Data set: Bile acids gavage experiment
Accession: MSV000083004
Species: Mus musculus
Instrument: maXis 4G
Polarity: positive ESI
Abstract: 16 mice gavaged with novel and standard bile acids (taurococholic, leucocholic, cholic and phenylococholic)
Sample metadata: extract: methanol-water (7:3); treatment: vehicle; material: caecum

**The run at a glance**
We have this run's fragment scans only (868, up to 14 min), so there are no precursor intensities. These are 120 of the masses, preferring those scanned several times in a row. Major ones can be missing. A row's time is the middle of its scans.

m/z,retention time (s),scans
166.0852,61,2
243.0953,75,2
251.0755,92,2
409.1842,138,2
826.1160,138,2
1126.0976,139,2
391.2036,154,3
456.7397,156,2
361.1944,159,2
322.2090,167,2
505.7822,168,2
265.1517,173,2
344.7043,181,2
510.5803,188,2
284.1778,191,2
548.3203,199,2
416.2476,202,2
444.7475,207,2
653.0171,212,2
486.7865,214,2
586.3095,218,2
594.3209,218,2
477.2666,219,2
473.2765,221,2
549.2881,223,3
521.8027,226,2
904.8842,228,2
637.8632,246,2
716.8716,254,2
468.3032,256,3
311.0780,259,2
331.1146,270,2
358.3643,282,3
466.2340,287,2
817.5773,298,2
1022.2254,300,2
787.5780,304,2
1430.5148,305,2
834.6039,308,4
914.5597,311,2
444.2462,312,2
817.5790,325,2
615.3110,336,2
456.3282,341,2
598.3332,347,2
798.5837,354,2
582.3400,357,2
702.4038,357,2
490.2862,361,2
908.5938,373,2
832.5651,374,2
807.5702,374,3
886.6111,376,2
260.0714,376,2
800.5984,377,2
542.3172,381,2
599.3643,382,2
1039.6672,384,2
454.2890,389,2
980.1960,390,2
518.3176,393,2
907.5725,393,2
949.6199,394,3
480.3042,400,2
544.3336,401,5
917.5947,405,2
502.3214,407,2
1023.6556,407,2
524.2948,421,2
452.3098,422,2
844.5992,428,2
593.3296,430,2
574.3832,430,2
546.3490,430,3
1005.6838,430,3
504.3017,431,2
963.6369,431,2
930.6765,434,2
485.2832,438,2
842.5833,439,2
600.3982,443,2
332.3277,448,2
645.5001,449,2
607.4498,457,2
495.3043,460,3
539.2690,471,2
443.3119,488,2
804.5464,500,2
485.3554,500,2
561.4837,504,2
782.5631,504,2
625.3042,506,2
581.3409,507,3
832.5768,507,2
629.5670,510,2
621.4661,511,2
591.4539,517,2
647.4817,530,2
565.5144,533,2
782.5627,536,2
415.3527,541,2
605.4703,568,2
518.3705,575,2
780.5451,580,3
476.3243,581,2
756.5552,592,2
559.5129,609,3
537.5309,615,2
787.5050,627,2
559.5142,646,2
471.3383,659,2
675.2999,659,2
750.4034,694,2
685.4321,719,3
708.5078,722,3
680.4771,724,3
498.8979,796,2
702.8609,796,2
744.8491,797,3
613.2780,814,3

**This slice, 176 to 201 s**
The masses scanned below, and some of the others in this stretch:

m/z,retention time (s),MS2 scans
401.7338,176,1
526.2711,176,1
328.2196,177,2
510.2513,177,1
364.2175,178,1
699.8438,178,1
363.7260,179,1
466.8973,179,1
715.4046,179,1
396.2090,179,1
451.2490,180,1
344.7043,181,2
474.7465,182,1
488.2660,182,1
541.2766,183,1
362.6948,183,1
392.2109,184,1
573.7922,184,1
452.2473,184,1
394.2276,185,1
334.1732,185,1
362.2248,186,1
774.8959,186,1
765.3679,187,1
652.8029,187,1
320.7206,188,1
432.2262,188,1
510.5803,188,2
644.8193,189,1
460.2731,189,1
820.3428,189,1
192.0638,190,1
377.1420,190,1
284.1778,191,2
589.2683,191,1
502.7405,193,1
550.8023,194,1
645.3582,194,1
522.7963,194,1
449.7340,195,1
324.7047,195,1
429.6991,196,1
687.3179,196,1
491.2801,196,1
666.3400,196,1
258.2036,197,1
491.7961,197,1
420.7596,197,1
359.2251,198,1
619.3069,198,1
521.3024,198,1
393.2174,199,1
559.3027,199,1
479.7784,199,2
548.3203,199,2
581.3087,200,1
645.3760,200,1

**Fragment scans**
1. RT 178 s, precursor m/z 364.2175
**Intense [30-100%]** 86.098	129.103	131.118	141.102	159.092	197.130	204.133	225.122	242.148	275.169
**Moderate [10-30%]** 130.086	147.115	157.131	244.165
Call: Low-mass fragments fit 159.092 C10H11N2+, 129.103 C6H13N2O+. Commonly read as 159.092 (tryptophan immonium), though other structures fit. Formula: undetermined. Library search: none.

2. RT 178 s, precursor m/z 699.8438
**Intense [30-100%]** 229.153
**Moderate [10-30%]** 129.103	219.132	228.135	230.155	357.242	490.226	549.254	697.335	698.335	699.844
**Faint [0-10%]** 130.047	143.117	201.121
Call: Low-mass fragments fit 129.103 C6H13N2O+. Formula: undetermined. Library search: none.

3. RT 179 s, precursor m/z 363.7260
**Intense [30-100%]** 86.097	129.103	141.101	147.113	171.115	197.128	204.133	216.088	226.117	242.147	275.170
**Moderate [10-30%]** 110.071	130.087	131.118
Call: Low-mass fragments fit 131.118 C6H15N2O+, 130.087 C6H12NO2+, 129.103 C6H13N2O+, 110.071 C5H8N3+, 86.097 C5H12N+. Commonly read as 110.071 (histidine immonium), 86.097 (leucine or isoleucine immonium), though other structures fit. Formula: undetermined. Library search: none.

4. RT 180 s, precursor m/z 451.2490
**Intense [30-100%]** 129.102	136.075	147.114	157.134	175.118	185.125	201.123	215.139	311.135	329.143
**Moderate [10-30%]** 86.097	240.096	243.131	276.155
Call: Low-mass fragments fit 157.134 C8H17N2O+, 129.102 C6H13N2O+, 86.097 C5H12N+. Commonly read as 86.097 (leucine or isoleucine immonium), though other structures fit. Formula: undetermined. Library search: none.

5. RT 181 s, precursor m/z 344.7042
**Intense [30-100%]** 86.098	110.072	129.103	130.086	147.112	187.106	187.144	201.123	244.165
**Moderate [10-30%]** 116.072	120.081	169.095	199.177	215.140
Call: Low-mass fragments fit 129.103 C6H13N2O+, 120.081 C8H10N+. Commonly read as 120.081 (phenylalanine immonium), though other structures fit. Formula: undetermined. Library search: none.

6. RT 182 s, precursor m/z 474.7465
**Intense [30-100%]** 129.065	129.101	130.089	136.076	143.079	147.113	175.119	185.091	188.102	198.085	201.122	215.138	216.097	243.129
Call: Low-mass fragments fit 147.113 C6H15N2O2+, 136.076 C8H10NO+. Commonly read as 136.076 (tyrosine immonium), though other structures fit. Formula: undetermined. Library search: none.

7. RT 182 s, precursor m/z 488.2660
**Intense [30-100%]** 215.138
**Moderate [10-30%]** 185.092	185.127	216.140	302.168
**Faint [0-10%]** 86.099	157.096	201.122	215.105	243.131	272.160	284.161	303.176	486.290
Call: Likely formula C21H37N5O8 ([M+H]+, ion C21H38N5O8+). A better scan would help confirm this. Estimated probability 0.77.
Assigned peaks: m/z 302.168 C8H24N5O7+ loss of C13H14O | m/z 284.161 C13H22N3O4+ | m/z 272.160 C12H22N3O4+ | m/z 243.131 C6H19N4O6+ | m/z 185.092 C8H13N2O3+

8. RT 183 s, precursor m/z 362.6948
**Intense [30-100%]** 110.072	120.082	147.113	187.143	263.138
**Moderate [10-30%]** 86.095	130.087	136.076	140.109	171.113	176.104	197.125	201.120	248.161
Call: Low-mass fragments fit 147.113 C6H15N2O2+, 130.087 C6H12NO2+, 120.082 C8H10N+. Commonly read as 120.082 (phenylalanine immonium), though other structures fit. Formula: undetermined. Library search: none.

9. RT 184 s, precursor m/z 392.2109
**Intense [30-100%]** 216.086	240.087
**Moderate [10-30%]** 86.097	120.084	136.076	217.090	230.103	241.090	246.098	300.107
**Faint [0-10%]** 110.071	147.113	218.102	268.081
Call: Low-mass fragments fit 136.076 C8H10NO+, 110.071 C5H8N3+, 86.097 C5H12N+. Formula: undetermined. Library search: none.

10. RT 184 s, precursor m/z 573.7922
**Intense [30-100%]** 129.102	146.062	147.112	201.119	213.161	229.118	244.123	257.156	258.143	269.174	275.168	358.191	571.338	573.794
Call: Formula: undetermined. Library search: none.

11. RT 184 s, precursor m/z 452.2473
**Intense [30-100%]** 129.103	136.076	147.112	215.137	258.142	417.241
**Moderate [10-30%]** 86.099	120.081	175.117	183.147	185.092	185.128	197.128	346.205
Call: Tentative composition C20H38NO10+. This spectrum alone may not be enough to confirm it. Some main peaks are unassigned, so the spectrum may be mixed.

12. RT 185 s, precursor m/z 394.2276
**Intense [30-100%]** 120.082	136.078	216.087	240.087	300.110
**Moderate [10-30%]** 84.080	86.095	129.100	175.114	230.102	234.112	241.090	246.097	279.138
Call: Low-mass fragments fit 120.082 C8H10N+. Commonly read as 120.082 (phenylalanine immonium), though other structures fit. Formula: undetermined. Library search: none.

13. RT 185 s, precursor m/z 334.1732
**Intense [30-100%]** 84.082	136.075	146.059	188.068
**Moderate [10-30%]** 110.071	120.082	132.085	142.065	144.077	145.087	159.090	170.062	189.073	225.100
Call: Tentative composition C17H24N3O4+.

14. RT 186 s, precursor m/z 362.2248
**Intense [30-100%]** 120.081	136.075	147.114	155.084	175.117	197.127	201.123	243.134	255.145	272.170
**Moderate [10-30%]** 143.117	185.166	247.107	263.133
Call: Low-mass fragments fit 120.081 C8H10N+. Commonly read as 120.081 (phenylalanine immonium), though other structures fit. Formula: undetermined. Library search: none.

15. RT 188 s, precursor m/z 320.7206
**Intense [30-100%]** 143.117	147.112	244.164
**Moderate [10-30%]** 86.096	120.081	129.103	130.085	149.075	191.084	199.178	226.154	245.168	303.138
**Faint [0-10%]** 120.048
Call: Low-mass fragments fit 120.081 C8H10N+, 86.096 C5H12N+. Commonly read as 86.096 (leucine or isoleucine immonium), though other structures fit. Formula: undetermined. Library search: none.

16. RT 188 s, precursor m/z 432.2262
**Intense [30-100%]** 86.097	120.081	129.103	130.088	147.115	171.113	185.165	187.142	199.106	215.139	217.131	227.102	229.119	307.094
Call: Low-mass fragments fit 120.081 C8H10N+. Commonly read as 120.081 (phenylalanine immonium), though other structures fit. Formula: undetermined. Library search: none.

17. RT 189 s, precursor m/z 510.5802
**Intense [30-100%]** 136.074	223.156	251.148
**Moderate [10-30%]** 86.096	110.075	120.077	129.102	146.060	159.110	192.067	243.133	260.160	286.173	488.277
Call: Low-mass fragments fit 86.096 C5H12N+. Commonly read as 86.096 (leucine or isoleucine immonium), though other structures fit. Formula: undetermined. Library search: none.

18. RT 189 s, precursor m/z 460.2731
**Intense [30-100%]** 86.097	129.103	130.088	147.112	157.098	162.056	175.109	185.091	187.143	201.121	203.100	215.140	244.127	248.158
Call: Tentative composition C20H38N5O7+. This ion alone may not settle the call. Estimated probability 0.58.
Assigned peaks: m/z 215.140 C10H19N2O3+ | m/z 185.091 C6H11N5O2+• | m/z 157.098 C7H13N2O2+ | m/z 147.112 C6H15N2O2+ | m/z 129.103 C6H13N2O+ | m/z 86.097 C5H12N+

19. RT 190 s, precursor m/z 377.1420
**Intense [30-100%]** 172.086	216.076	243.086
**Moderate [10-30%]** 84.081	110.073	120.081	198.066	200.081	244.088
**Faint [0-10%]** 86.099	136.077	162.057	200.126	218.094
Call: [M+H]+ of C17H20N4O6; best candidate, uncertain: Riboflavin, Cc1cc2nc3c(=O)[nH]c(=O)nc-3n(CC(O)C(O)C(O)CO)c2cc1C. Estimated probability 0.58.
Chance of each structure for C17H20N4O6 [M+H]+: Riboflavin, Cc1cc2nc3c(=O)[nH]c(=O)nc-3n(CC(O)C(O)C(O)CO)c2cc1C: 58% | Cc1ccc2c(nc3c(=O)[nH]c(=O)nc-3n2CC(O)C(O)C(O)CO)c1C: 5% | none of these: 37%
Assigned peaks: m/z 243.086 C11H15O6+ loss of C6H6N4 | m/z 198.066 C11H8N3O+ loss of C6H13NO5 | m/z 120.081 C8H10N+ | m/z 84.081 C5H10N+

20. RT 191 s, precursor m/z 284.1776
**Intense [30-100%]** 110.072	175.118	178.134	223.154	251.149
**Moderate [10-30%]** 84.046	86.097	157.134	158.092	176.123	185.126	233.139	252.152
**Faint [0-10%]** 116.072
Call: Low-mass fragments fit 157.134 C8H17N2O+, 86.097 C5H12N+. Commonly read as 86.097 (leucine or isoleucine immonium), though other structures fit. Formula: undetermined. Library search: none.

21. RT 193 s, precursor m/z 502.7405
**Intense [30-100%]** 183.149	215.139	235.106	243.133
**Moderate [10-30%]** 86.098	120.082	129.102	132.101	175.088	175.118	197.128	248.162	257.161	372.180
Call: Low-mass fragments fit 129.102 C6H13N2O+, 120.082 C8H10N+. Commonly read as 120.082 (phenylalanine immonium), though other structures fit. Formula: undetermined. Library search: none.

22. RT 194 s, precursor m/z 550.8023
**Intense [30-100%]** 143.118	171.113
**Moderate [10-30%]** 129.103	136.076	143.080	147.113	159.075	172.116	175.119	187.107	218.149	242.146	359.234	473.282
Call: Low-mass fragments fit 147.113 C6H15N2O2+, 129.103 C6H13N2O+. Formula: undetermined. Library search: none.

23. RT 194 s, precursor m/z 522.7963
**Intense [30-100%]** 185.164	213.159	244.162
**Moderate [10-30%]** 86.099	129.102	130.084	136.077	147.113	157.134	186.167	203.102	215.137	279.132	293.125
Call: Low-mass fragments fit 157.134 C8H17N2O+, 147.113 C6H15N2O2+. Formula: undetermined. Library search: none.

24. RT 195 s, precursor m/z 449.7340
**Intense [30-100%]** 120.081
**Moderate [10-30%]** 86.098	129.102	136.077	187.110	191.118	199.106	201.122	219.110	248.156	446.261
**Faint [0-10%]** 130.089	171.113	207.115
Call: Low-mass fragments fit 171.113 C8H15N2O2+, 136.077 C8H10NO+, 120.081 C8H10N+. Commonly read as 136.077 (tyrosine immonium), 120.081 (phenylalanine immonium), though other structures fit. Formula: undetermined. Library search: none.

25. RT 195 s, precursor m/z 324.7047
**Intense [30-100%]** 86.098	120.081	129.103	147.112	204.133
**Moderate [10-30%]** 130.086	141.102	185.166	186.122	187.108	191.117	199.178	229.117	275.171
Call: Low-mass fragments fit 120.081 C8H10N+. Commonly read as 120.081 (phenylalanine immonium), though other structures fit. Formula: undetermined. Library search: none.

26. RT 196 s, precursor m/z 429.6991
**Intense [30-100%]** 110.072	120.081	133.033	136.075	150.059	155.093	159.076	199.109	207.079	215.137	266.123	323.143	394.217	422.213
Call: Low-mass fragments fit 159.076 C6H11N2O3+, 155.093 C6H11N4O+, 120.081 C8H10N+. Commonly read as 120.081 (phenylalanine immonium), though other structures fit. Formula: undetermined. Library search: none.

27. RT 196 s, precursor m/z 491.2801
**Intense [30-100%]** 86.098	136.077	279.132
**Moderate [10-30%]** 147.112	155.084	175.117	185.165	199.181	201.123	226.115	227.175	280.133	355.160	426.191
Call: Low-mass fragments fit 147.112 C6H15N2O2+. Formula: undetermined. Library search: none.

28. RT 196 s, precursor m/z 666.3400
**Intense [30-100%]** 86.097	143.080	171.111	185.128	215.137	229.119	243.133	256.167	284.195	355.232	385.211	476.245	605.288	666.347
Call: Low-mass fragments fit 86.097 C5H12N+. Commonly read as 86.097 (leucine or isoleucine immonium), though other structures fit. Formula: undetermined. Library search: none.

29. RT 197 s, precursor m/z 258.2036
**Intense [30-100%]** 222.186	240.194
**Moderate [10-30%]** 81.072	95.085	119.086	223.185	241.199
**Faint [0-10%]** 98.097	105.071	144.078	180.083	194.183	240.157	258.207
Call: Ion formula C14H28NO3+; adduct and structure open. A better scan would help confirm this.

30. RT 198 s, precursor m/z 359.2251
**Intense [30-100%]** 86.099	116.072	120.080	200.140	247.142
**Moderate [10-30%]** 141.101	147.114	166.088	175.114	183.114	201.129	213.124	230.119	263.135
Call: Tentative composition C16H31N4O5+. A better scan would help confirm this. Estimated probability 0.61.
Assigned peaks: m/z 263.135 C9H19N4O5+ loss of C7H12 | m/z 213.124 C10H17N2O3+ loss of C6H14N2O2 | m/z 200.140 C9H18N3O2+ loss of C7H13NO3 | m/z 183.114 C9H15N2O2+ loss of C7H16N2O3 | m/z 147.114 C6H15N2O2+ | m/z 120.080 C8H10N+ | m/z 116.072 C5H10NO2+

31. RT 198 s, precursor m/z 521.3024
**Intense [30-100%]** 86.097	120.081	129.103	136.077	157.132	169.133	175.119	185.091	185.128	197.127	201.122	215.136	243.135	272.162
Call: Low-mass fragments fit 136.077 C8H10NO+, 129.103 C6H13N2O+, 120.081 C8H10N+, 86.097 C5H12N+. Commonly read as 136.077 (tyrosine immonium), 120.081 (phenylalanine immonium), 86.097 (leucine or isoleucine immonium), though other structures fit. Formula: undetermined. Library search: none.

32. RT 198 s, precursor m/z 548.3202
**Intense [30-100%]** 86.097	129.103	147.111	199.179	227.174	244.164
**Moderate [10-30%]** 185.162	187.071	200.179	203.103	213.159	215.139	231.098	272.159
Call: Low-mass fragments fit 129.103 C6H13N2O+, 86.097 C5H12N+. Commonly read as 86.097 (leucine or isoleucine immonium), though other structures fit. Formula: undetermined. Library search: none.

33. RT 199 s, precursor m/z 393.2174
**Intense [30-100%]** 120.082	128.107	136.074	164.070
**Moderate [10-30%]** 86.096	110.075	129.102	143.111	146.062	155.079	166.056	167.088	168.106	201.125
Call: Low-mass fragments fit 120.082 C8H10N+, 86.096 C5H12N+. Commonly read as 120.082 (phenylalanine immonium), though other structures fit. Formula: undetermined. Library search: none.

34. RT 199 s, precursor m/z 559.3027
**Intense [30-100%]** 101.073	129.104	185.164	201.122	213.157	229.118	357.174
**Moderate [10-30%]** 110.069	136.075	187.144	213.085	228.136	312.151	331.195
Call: Tentative composition C24H43N6O9+. A better scan would help confirm this. Estimated probability 0.72.
Assigned peaks: m/z 357.174 C10H25N6O8+ | m/z 331.195 C9H27N6O7+ | m/z 312.151 C9H22N5O7+ | m/z 229.118 C10H17N2O4+ | m/z 187.144 C9H19N2O2+ | m/z 136.075 C8H10NO+

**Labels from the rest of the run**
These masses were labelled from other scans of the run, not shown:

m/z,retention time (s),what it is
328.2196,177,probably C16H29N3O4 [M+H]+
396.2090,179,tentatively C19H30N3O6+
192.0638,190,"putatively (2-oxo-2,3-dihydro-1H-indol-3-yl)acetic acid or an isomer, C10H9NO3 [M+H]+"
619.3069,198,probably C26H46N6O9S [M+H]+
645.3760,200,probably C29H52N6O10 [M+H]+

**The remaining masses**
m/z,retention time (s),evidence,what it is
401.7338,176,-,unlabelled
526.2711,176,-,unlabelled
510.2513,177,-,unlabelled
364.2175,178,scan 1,unlabelled
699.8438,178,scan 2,unlabelled
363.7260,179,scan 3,unlabelled
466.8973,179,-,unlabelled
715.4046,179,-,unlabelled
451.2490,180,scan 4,unlabelled
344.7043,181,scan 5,unlabelled
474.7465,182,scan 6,unlabelled
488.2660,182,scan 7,probably C21H37N5O8 [M+H]+
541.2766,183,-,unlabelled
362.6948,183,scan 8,unlabelled
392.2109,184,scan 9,unlabelled
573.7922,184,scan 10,unlabelled
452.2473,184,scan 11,tentatively C20H38NO10+ (the spectrum may be mixed)
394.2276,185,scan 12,unlabelled
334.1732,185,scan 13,tentatively C17H24N3O4+
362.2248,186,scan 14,unlabelled
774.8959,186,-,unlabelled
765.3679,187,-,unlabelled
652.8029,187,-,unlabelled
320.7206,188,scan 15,unlabelled
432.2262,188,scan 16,unlabelled
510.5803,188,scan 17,unlabelled
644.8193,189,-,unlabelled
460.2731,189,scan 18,tentatively C20H38N5O7+
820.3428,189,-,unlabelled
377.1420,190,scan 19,"tentatively Riboflavin, C17H20N4O6 [M+H]+"
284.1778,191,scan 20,unlabelled
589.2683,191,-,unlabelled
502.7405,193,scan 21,unlabelled
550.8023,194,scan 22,unlabelled
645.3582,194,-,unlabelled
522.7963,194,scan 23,unlabelled
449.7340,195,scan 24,unlabelled
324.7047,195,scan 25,unlabelled
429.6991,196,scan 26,unlabelled
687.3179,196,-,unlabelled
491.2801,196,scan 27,unlabelled
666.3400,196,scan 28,unlabelled
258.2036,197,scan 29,probably C14H28NO3+
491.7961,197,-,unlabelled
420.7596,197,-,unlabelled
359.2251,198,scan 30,tentatively C16H31N4O5+
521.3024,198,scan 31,unlabelled
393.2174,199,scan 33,unlabelled
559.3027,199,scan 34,tentatively C24H43N6O9+
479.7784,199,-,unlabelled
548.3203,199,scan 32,unlabelled
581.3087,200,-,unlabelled